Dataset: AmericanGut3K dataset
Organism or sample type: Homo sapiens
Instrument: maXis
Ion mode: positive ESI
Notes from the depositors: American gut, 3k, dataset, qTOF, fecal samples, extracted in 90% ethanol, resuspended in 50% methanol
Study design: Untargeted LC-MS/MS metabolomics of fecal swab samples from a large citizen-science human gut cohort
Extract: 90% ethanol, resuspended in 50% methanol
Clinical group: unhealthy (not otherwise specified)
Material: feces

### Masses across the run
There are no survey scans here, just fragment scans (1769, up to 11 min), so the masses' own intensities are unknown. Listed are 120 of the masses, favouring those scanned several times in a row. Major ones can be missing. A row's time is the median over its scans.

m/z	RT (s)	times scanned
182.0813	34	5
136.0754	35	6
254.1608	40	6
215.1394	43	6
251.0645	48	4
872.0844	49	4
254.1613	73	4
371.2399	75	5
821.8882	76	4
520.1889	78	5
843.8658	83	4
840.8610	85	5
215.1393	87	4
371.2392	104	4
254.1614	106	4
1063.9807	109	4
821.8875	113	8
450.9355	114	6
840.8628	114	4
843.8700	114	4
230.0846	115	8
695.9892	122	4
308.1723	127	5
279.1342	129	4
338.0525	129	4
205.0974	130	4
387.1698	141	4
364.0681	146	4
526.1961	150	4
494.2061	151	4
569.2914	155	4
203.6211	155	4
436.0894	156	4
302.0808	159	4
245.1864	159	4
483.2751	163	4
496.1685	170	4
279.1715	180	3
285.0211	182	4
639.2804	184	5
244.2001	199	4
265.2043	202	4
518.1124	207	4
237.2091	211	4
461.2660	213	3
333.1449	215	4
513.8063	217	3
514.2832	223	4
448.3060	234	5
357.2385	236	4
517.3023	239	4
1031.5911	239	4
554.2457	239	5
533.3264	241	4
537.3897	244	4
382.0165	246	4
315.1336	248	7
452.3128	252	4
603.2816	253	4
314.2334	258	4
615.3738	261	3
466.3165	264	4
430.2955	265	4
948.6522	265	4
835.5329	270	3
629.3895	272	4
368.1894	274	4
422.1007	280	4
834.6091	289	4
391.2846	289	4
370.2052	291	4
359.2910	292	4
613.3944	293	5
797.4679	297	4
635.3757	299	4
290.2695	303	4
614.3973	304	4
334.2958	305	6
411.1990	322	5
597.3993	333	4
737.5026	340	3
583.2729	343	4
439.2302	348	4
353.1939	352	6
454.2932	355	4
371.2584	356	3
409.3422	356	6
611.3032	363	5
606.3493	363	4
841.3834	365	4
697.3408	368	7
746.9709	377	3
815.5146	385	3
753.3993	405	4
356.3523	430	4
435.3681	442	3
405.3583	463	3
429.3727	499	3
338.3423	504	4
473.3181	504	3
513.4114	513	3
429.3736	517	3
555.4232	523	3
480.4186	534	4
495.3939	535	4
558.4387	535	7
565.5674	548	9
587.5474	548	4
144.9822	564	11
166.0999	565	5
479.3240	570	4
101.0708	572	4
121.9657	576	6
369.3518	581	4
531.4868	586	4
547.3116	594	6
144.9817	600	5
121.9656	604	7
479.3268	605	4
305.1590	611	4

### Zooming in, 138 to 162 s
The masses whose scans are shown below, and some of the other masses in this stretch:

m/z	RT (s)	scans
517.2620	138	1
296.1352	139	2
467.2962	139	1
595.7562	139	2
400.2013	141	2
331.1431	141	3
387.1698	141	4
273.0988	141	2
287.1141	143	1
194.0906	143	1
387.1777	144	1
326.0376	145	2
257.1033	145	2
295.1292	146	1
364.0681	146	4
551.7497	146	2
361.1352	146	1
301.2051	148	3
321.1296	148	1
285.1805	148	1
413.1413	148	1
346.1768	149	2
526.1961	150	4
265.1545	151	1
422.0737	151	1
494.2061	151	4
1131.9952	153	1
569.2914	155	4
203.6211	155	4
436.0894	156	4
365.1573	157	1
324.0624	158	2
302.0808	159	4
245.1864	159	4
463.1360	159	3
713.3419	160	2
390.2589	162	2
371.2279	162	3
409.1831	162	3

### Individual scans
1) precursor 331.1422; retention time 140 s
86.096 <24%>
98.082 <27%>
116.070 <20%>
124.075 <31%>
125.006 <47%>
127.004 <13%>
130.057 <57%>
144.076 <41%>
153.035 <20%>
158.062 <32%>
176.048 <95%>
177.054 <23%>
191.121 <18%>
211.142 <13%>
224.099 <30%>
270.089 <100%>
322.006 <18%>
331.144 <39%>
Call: Fragments with one fitting formula: 144.076 C5H10N3O2+, 86.096 C5H12N+. No formula scored well. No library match.

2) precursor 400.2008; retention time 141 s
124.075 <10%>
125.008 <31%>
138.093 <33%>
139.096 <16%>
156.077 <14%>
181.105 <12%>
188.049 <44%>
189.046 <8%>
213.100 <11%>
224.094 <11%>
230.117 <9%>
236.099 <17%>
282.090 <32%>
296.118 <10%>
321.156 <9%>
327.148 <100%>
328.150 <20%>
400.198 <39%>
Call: Fragments with one fitting formula: 156.077 C6H10N3O2+. No formula scored well. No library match.

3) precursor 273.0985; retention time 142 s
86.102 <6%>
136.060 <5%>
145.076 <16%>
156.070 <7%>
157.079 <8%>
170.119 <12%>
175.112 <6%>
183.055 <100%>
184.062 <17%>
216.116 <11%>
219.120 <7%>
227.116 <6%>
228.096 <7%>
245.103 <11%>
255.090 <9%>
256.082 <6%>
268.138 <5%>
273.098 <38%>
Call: Ion formula probably C13H13N4O3+. Confidence 0.59.
Peaks:
  m/z 145.076 C9H9N2+
  m/z 183.055 C11H7N2O+ (loss of C2H6N2O2)
  m/z 245.103 C12H13N4O2+ (loss of CO)
  m/z 273.098 C13H13N4O3+ precursor

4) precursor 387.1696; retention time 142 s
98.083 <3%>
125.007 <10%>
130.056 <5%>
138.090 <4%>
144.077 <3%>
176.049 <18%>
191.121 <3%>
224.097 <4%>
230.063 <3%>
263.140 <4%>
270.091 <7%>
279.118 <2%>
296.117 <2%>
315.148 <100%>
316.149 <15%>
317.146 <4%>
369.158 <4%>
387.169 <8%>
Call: Ranked ion formulas (unconfirmed): C16H27N4O5S+ 0.09. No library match.

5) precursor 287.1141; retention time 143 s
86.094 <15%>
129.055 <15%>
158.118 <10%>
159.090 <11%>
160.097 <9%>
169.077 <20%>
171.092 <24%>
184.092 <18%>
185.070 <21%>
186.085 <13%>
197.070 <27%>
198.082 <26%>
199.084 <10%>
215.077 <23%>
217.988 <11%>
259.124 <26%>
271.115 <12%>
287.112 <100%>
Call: Fragments with one fitting formula: 160.097 C7H14NO3+, 158.118 C8H16NO2+, 129.055 C6H9O3+. No formula scored well. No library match.

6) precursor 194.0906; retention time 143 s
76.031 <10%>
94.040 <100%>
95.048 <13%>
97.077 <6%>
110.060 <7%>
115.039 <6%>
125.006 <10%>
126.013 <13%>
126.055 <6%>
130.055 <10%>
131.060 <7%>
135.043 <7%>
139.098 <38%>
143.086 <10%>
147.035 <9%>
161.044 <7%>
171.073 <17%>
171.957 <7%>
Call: Fragments with one fitting formula: 131.060 C8H7N2+, 126.055 C6H8NO2+, 115.039 C5H7O3+, 110.060 C6H8NO+, 94.040 C4H4N3+. No formula scored well. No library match.

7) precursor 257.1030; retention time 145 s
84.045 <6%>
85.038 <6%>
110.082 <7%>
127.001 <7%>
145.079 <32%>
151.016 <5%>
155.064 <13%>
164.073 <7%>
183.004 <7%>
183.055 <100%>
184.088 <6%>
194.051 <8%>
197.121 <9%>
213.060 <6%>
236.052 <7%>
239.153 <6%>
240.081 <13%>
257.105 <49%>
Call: Ion formula probably C13H13N4O2+. Confidence 0.57.
Peaks:
  m/z 84.045 C4H6NO+
  m/z 183.055 C11H7N2O+ (loss of C2H6N2O)
  m/z 257.105 C13H13N4O2+ precursor

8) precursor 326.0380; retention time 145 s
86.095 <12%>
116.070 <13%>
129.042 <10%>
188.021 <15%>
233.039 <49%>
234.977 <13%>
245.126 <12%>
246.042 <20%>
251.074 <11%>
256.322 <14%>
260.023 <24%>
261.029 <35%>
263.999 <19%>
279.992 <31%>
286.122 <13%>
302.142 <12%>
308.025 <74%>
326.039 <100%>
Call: Ion formula probably C11H12N5O3S2+.

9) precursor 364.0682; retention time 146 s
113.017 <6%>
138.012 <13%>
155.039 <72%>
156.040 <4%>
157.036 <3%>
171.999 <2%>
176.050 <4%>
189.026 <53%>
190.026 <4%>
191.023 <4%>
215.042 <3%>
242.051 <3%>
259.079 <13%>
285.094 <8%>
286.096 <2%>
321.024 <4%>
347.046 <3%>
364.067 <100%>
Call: Tentatively CC1N=C(CCSCc2csc(N=C(N)N)n2)NS(=O)(=O)N1 (C10H17N7O2S3, [M+H]+). Confidence 0.64. Likely class: Azoles.
Peaks:
  m/z 113.017 C4H5N2S+
  m/z 138.012 C5H4N3S+
  m/z 155.039 C5H7N4S+
  m/z 189.026 C5H9N4S2+
  m/z 259.079 C8H15N6S2+
  m/z 285.094 C10H17N6S2+ (loss of HNO2S)
  m/z 364.067 C10H18N7O2S3+ precursor
Structure candidates for C10H17N7O2S3 [M+H]+, most likely first:
  CC1N=C(CCSCc2csc(N=C(N)N)n2)NS(=O)(=O)N1: 0.64
  not listed: 0.36

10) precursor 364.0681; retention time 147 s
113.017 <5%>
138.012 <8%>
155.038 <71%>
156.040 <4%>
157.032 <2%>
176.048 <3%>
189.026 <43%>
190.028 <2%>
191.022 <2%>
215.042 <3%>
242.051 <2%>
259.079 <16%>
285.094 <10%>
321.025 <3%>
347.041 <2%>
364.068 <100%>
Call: Tentatively CC1N=C(CCSCc2csc(N=C(N)N)n2)NS(=O)(=O)N1 (C10H17N7O2S3, [M+H]+). Confidence 0.64.
Peaks:
  m/z 113.017 C4H5N2S+
  m/z 138.012 C5H4N3S+
  m/z 155.038 C5H7N4S+
  m/z 176.048 C5H10N3O2S+
  m/z 189.026 C5H9N4S2+
  m/z 215.042 C7H11N4S2+
  m/z 259.079 C8H15N6S2+
  m/z 285.094 C10H17N6S2+ (loss of HNO2S)
  m/z 364.068 C10H18N7O2S3+ precursor
Structure candidates for C10H17N7O2S3 [M+H]+, most likely first:
  CC1N=C(CCSCc2csc(N=C(N)N)n2)NS(=O)(=O)N1: 0.64
  not listed: 0.36

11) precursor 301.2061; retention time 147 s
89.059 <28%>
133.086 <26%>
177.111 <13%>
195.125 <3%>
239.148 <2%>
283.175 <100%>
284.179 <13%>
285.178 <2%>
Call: Fragments with one fitting formula: 89.059 C4H9O2+. No formula scored well. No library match.

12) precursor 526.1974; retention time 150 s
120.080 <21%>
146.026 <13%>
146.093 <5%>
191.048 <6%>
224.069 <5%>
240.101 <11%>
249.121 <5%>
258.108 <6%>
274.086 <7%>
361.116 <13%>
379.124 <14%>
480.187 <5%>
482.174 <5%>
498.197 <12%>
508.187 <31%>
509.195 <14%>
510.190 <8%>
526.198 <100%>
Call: Mass differences fit H2O to 508.187. Fragments with one fitting formula: 120.080 C8H10N+. No formula scored well. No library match.

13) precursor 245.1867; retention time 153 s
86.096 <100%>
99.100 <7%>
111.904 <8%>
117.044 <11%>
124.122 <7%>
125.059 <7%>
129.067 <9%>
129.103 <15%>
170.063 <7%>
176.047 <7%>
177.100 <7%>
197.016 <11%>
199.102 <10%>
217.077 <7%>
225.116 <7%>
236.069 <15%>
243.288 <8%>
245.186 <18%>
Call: Likely formula C12H24N2O3 ([M+H]+, ion C12H25N2O3+). Confidence 0.85. Likely class: Carboxylic acids and derivatives.
Peaks:
  m/z 86.096 C5H12N+
  m/z 125.059 C7H9O2+
  m/z 245.186 C12H25N2O3+ precursor
Structure candidates for C12H24N2O3 [M+H]+, most likely first:
  Leucylleucine, CC(C)CC(N)C(=O)NC(CC(C)C)C(=O)O: 0.07
  H-Leu-Ile-OH, CCC(C)C(NC(=O)C(N)CC(C)C)C(=O)O: 0.06
  not listed: 0.87

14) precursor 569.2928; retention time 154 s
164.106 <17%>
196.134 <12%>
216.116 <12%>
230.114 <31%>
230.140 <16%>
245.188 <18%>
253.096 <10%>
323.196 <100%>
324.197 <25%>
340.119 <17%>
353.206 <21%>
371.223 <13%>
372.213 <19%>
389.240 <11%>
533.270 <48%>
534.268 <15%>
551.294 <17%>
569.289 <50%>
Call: Mass differences fit 2 H2O to 533.270, C12H20O10 to 245.188. No formula scored well. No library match.

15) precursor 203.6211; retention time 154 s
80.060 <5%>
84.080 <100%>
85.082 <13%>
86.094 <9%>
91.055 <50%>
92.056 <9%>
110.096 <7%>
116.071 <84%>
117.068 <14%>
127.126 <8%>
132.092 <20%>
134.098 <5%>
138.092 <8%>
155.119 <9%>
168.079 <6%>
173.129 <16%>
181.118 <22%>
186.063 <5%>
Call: No formula scored well. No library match.

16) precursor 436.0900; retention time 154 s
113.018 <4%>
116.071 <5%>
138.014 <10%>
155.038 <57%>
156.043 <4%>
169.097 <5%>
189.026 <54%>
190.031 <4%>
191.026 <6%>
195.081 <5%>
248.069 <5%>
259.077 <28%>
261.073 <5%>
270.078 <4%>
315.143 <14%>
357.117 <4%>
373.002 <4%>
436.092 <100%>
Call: Fragments with one fitting formula: 169.097 C8H13N2O2+, 116.071 C5H10NO2+. No formula scored well. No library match.

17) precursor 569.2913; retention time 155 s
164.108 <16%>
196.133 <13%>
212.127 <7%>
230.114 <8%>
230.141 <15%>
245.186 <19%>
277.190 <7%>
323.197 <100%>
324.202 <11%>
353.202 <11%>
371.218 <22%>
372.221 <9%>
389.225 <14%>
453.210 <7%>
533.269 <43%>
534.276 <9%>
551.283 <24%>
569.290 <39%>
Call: Mass differences fit 2 H2O to 533.269, C12H20O10 to 245.186. No formula scored well. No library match.

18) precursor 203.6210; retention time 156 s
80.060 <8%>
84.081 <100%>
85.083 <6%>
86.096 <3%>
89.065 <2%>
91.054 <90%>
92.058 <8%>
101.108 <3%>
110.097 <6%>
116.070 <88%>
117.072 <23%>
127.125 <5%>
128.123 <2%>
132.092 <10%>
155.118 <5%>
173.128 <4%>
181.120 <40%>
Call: No formula scored well. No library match.

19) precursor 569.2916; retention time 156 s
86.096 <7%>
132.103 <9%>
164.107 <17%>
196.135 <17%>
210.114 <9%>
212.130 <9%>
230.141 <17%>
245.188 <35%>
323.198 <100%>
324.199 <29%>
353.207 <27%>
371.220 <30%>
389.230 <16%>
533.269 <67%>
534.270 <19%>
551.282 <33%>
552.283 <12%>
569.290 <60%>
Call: Mass differences fit H2O to 551.282, 2 H2O to 533.269. Fragments with one fitting formula: 164.107 C10H14NO+, 86.096 C5H12N+. No formula scored well. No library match.

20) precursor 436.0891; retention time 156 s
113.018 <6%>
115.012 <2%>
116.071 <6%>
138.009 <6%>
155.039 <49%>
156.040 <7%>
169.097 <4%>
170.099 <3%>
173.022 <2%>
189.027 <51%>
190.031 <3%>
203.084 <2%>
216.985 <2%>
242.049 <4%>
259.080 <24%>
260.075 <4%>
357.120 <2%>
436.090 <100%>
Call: Fragments with one fitting formula: 169.097 C8H13N2O2+, 116.071 C5H10NO2+. No formula scored well. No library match.

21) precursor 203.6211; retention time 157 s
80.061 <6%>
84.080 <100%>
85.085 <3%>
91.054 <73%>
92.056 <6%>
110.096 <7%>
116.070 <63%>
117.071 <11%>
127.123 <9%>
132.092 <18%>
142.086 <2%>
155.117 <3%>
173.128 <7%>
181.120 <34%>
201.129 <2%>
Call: No formula scored well. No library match.

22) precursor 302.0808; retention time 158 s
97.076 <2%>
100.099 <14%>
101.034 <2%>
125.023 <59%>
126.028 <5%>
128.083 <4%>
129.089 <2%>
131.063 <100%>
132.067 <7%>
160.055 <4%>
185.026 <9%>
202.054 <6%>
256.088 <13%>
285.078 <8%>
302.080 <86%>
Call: Likely CNC(=C[N+](=O)[O-])NCCSCc1ccc(C(=O)O)o1 (C11H15N3O5S, [M+H]+). Confidence 0.76.
Peaks:
  m/z 125.023 C6H5O3+ from *Cc1ccc(C(=O)O)o1
  m/z 131.063 C5H11N2S+
  m/z 185.026 C8H9O3S+ from *CCSCc1ccc(C(=O)O)o1
  m/z 202.054 C8H12NO3S+ from *NCCSCc1ccc(C(=O)O)o1
  m/z 302.080 C11H16N3O5S+ precursor
Structure candidates for C11H15N3O5S [M+H]+, most likely first:
  CNC(=C[N+](=O)[O-])NCCSCc1ccc(C(=O)O)o1: 0.76
  not listed: 0.24

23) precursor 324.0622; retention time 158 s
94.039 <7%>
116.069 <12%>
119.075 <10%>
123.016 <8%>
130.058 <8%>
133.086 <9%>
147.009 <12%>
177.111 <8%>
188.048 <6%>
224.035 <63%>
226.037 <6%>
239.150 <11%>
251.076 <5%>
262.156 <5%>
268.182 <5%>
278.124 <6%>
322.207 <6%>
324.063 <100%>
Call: Appears at about the same time as scan 22, and together they fit one molecule, C11H15N3O5S, as [M+H]+ there and [M+Na]+ here. Likely CNC(=C[N+](=O)[O-])NCCSCc1ccc(C(=O)O)o1 (C11H15N3O5S, [M+Na]+). This ion alone may not settle the call. Confidence 0.72.
Peaks:
  m/z 123.016 C3H4N2NaO2+
  m/z 133.086 C6H13O3+
  m/z 147.009 C3H8NaO3S+
  m/z 224.035 C8H11NNaO3S+
  m/z 324.063 C11H15N3NaO5S+ precursor

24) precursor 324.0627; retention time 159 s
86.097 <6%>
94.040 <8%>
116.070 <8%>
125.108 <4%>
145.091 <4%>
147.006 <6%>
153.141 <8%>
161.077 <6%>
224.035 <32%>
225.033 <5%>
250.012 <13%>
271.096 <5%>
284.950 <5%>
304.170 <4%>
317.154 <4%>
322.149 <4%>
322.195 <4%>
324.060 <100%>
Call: Comes out with scan 22, and the two masses fit one molecule, C11H15N3O5S, as [M+H]+ there and [M+Na]+ here. The ion is then C11H15N3NaO5S+.

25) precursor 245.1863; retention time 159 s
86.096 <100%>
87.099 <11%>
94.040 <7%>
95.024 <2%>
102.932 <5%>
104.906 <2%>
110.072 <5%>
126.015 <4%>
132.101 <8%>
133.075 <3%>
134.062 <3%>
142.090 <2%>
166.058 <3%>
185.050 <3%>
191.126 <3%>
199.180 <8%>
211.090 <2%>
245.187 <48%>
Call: Likely formula C12H24N2O3 ([M+H]+, ion C12H25N2O3+). A better scan would help confirm this. Confidence 0.84.
Peaks:
  m/z 86.096 C5H12N+
  m/z 132.101 C6H14NO2+
  m/z 199.180 C11H23N2O+ (loss of CH2O2)
  m/z 245.187 C12H25N2O3+ precursor
Structure candidates for C12H24N2O3 [M+H]+, most likely first:
  Leucylleucine, CC(C)CC(N)C(=O)NC(CC(C)C)C(=O)O: 0.09
  H-Leu-Ile-OH, CCC(C)C(NC(=O)C(N)CC(C)C)C(=O)O: 0.05
  not listed: 0.86

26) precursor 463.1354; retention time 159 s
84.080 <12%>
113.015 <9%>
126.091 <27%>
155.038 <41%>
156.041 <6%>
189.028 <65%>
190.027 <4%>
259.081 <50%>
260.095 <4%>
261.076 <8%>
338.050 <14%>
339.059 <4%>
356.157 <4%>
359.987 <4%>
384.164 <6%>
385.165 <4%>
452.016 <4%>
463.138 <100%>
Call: Fragments with one fitting formula: 126.091 C7H12NO+, 84.080 C5H10N+. No formula scored well. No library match.

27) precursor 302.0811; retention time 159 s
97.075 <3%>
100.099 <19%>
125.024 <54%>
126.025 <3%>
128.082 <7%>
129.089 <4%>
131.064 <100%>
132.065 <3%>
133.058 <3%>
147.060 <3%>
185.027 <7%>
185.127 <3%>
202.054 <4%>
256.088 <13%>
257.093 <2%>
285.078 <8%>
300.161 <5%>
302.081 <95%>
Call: Likely CNC(=C[N+](=O)[O-])NCCSCc1ccc(C(=O)O)o1 (C11H15N3O5S, [M+H]+). Confidence 0.76.
Peaks:
  m/z 125.024 C6H5O3+ from *Cc1ccc(C(=O)O)o1
  m/z 128.082 C5H10N3O+
  m/z 131.064 C5H11N2S+
  m/z 185.027 C8H9O3S+ from *CCSCc1ccc(C(=O)O)o1
  m/z 302.081 C11H16N3O5S+ precursor
Structure candidates for C11H15N3O5S [M+H]+, most likely first:
  CNC(=C[N+](=O)[O-])NCCSCc1ccc(C(=O)O)o1: 0.76
  not listed: 0.24

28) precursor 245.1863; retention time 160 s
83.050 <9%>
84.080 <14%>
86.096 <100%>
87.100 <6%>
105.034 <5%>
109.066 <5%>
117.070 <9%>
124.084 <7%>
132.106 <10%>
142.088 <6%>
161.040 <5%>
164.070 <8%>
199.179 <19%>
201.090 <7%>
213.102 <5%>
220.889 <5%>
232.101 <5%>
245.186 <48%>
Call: [M+H]+ of C12H24N2O3; a weak lead is Leucylleucine, CC(C)CC(N)C(=O)NC(CC(C)C)C(=O)O or something close to it. Confidence 0.53.
Peaks:
  m/z 83.050 C5H7O+
  m/z 86.096 C5H12N+
  m/z 105.034 C7H5O+
  m/z 117.070 C9H9+
  m/z 245.186 C12H25N2O3+ precursor
Structure candidates for C12H24N2O3 [M+H]+, most likely first:
  Leucylleucine, CC(C)CC(N)C(=O)NC(CC(C)C)C(=O)O: 0.26
  H-Leu-Ile-OH, CCC(C)C(NC(=O)C(N)CC(C)C)C(=O)O: 0.15
  H-Ile-Leu-OH, CCC(C)C(N)C(=O)NC(CC(C)C)C(=O)O: 0.05
  Isoleucylisoleucine, CCC(C)C(N)C(=O)NC(C(=O)O)C(C)CC: 0.04
  not listed: 0.50

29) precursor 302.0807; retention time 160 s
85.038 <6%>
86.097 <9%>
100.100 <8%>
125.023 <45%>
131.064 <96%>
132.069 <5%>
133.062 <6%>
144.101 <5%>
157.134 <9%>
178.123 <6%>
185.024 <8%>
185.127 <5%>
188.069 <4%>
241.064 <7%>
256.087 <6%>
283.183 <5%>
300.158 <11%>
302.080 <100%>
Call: Likely CNC(=C[N+](=O)[O-])NCCSCc1ccc(C(=O)O)o1 (C11H15N3O5S, [M+H]+). Confidence 0.72.
Peaks:
  m/z 86.097 C5H12N+
  m/z 125.023 C6H5O3+ from *Cc1ccc(C(=O)O)o1
  m/z 131.064 C5H11N2S+
  m/z 144.101 C7H14NO2+
  m/z 185.024 C3H9N2O5S+
  m/z 241.064 C10H13N2O3S+ (loss of CH3NO2)
  m/z 302.080 C11H16N3O5S+ precursor
Structure candidates for C11H15N3O5S [M+H]+, most likely first:
  CNC(=C[N+](=O)[O-])NCCSCc1ccc(C(=O)O)o1: 0.72
  not listed: 0.28

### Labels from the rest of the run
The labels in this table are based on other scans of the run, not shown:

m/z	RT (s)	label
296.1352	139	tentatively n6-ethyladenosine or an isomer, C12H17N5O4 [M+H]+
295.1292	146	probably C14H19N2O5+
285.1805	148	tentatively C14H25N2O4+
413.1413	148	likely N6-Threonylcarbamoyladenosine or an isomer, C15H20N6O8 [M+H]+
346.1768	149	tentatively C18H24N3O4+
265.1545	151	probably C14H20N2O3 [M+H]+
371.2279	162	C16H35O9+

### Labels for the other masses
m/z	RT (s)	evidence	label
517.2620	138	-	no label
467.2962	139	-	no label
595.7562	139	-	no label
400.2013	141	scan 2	no label
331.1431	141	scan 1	no label
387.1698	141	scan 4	no label
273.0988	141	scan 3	tentatively C13H13N4O3+
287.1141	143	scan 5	no label
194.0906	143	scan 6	no label
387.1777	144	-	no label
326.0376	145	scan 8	tentatively C11H12N5O3S2+
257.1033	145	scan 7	tentatively C13H13N4O2+
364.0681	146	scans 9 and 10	tentatively CC1N=C(CCSCc2csc(N=C(N)N)n2)NS(=O)(=O)N1, C10H17N7O2S3 [M+H]+
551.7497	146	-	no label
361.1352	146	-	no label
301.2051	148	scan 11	no label
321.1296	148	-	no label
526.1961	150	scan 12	no label
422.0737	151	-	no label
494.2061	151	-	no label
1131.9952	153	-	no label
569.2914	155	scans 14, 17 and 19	no label
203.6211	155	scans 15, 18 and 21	no label
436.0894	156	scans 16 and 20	no label
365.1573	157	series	likely a PEG-type polymer or detergent, in a series 44.026 Da apart in neutral mass
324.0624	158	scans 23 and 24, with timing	probably [M+Na]+ of the molecule that gives 302.0808 (likely CNC(=C[N+](=O)[O-])NCCSCc1ccc(C(=O)O)o1)
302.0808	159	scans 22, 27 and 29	likely CNC(=C[N+](=O)[O-])NCCSCc1ccc(C(=O)O)o1, C11H15N3O5S [M+H]+
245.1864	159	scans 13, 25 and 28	tentatively Leucylleucine or an isomer, C12H24N2O3 [M+H]+
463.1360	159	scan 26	no label
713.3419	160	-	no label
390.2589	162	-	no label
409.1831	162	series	likely a PEG-type polymer or detergent, in a series 44.026 Da apart in neutral mass

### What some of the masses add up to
- At 159 s, 2 masses probably come from one molecule, likely CNC(=C[N+](=O)[O-])NCCSCc1ccc(C(=O)O)o1 (C11H15N3O5S): 302.0808 [M+H]+ and 324.0624 [M+Na]+.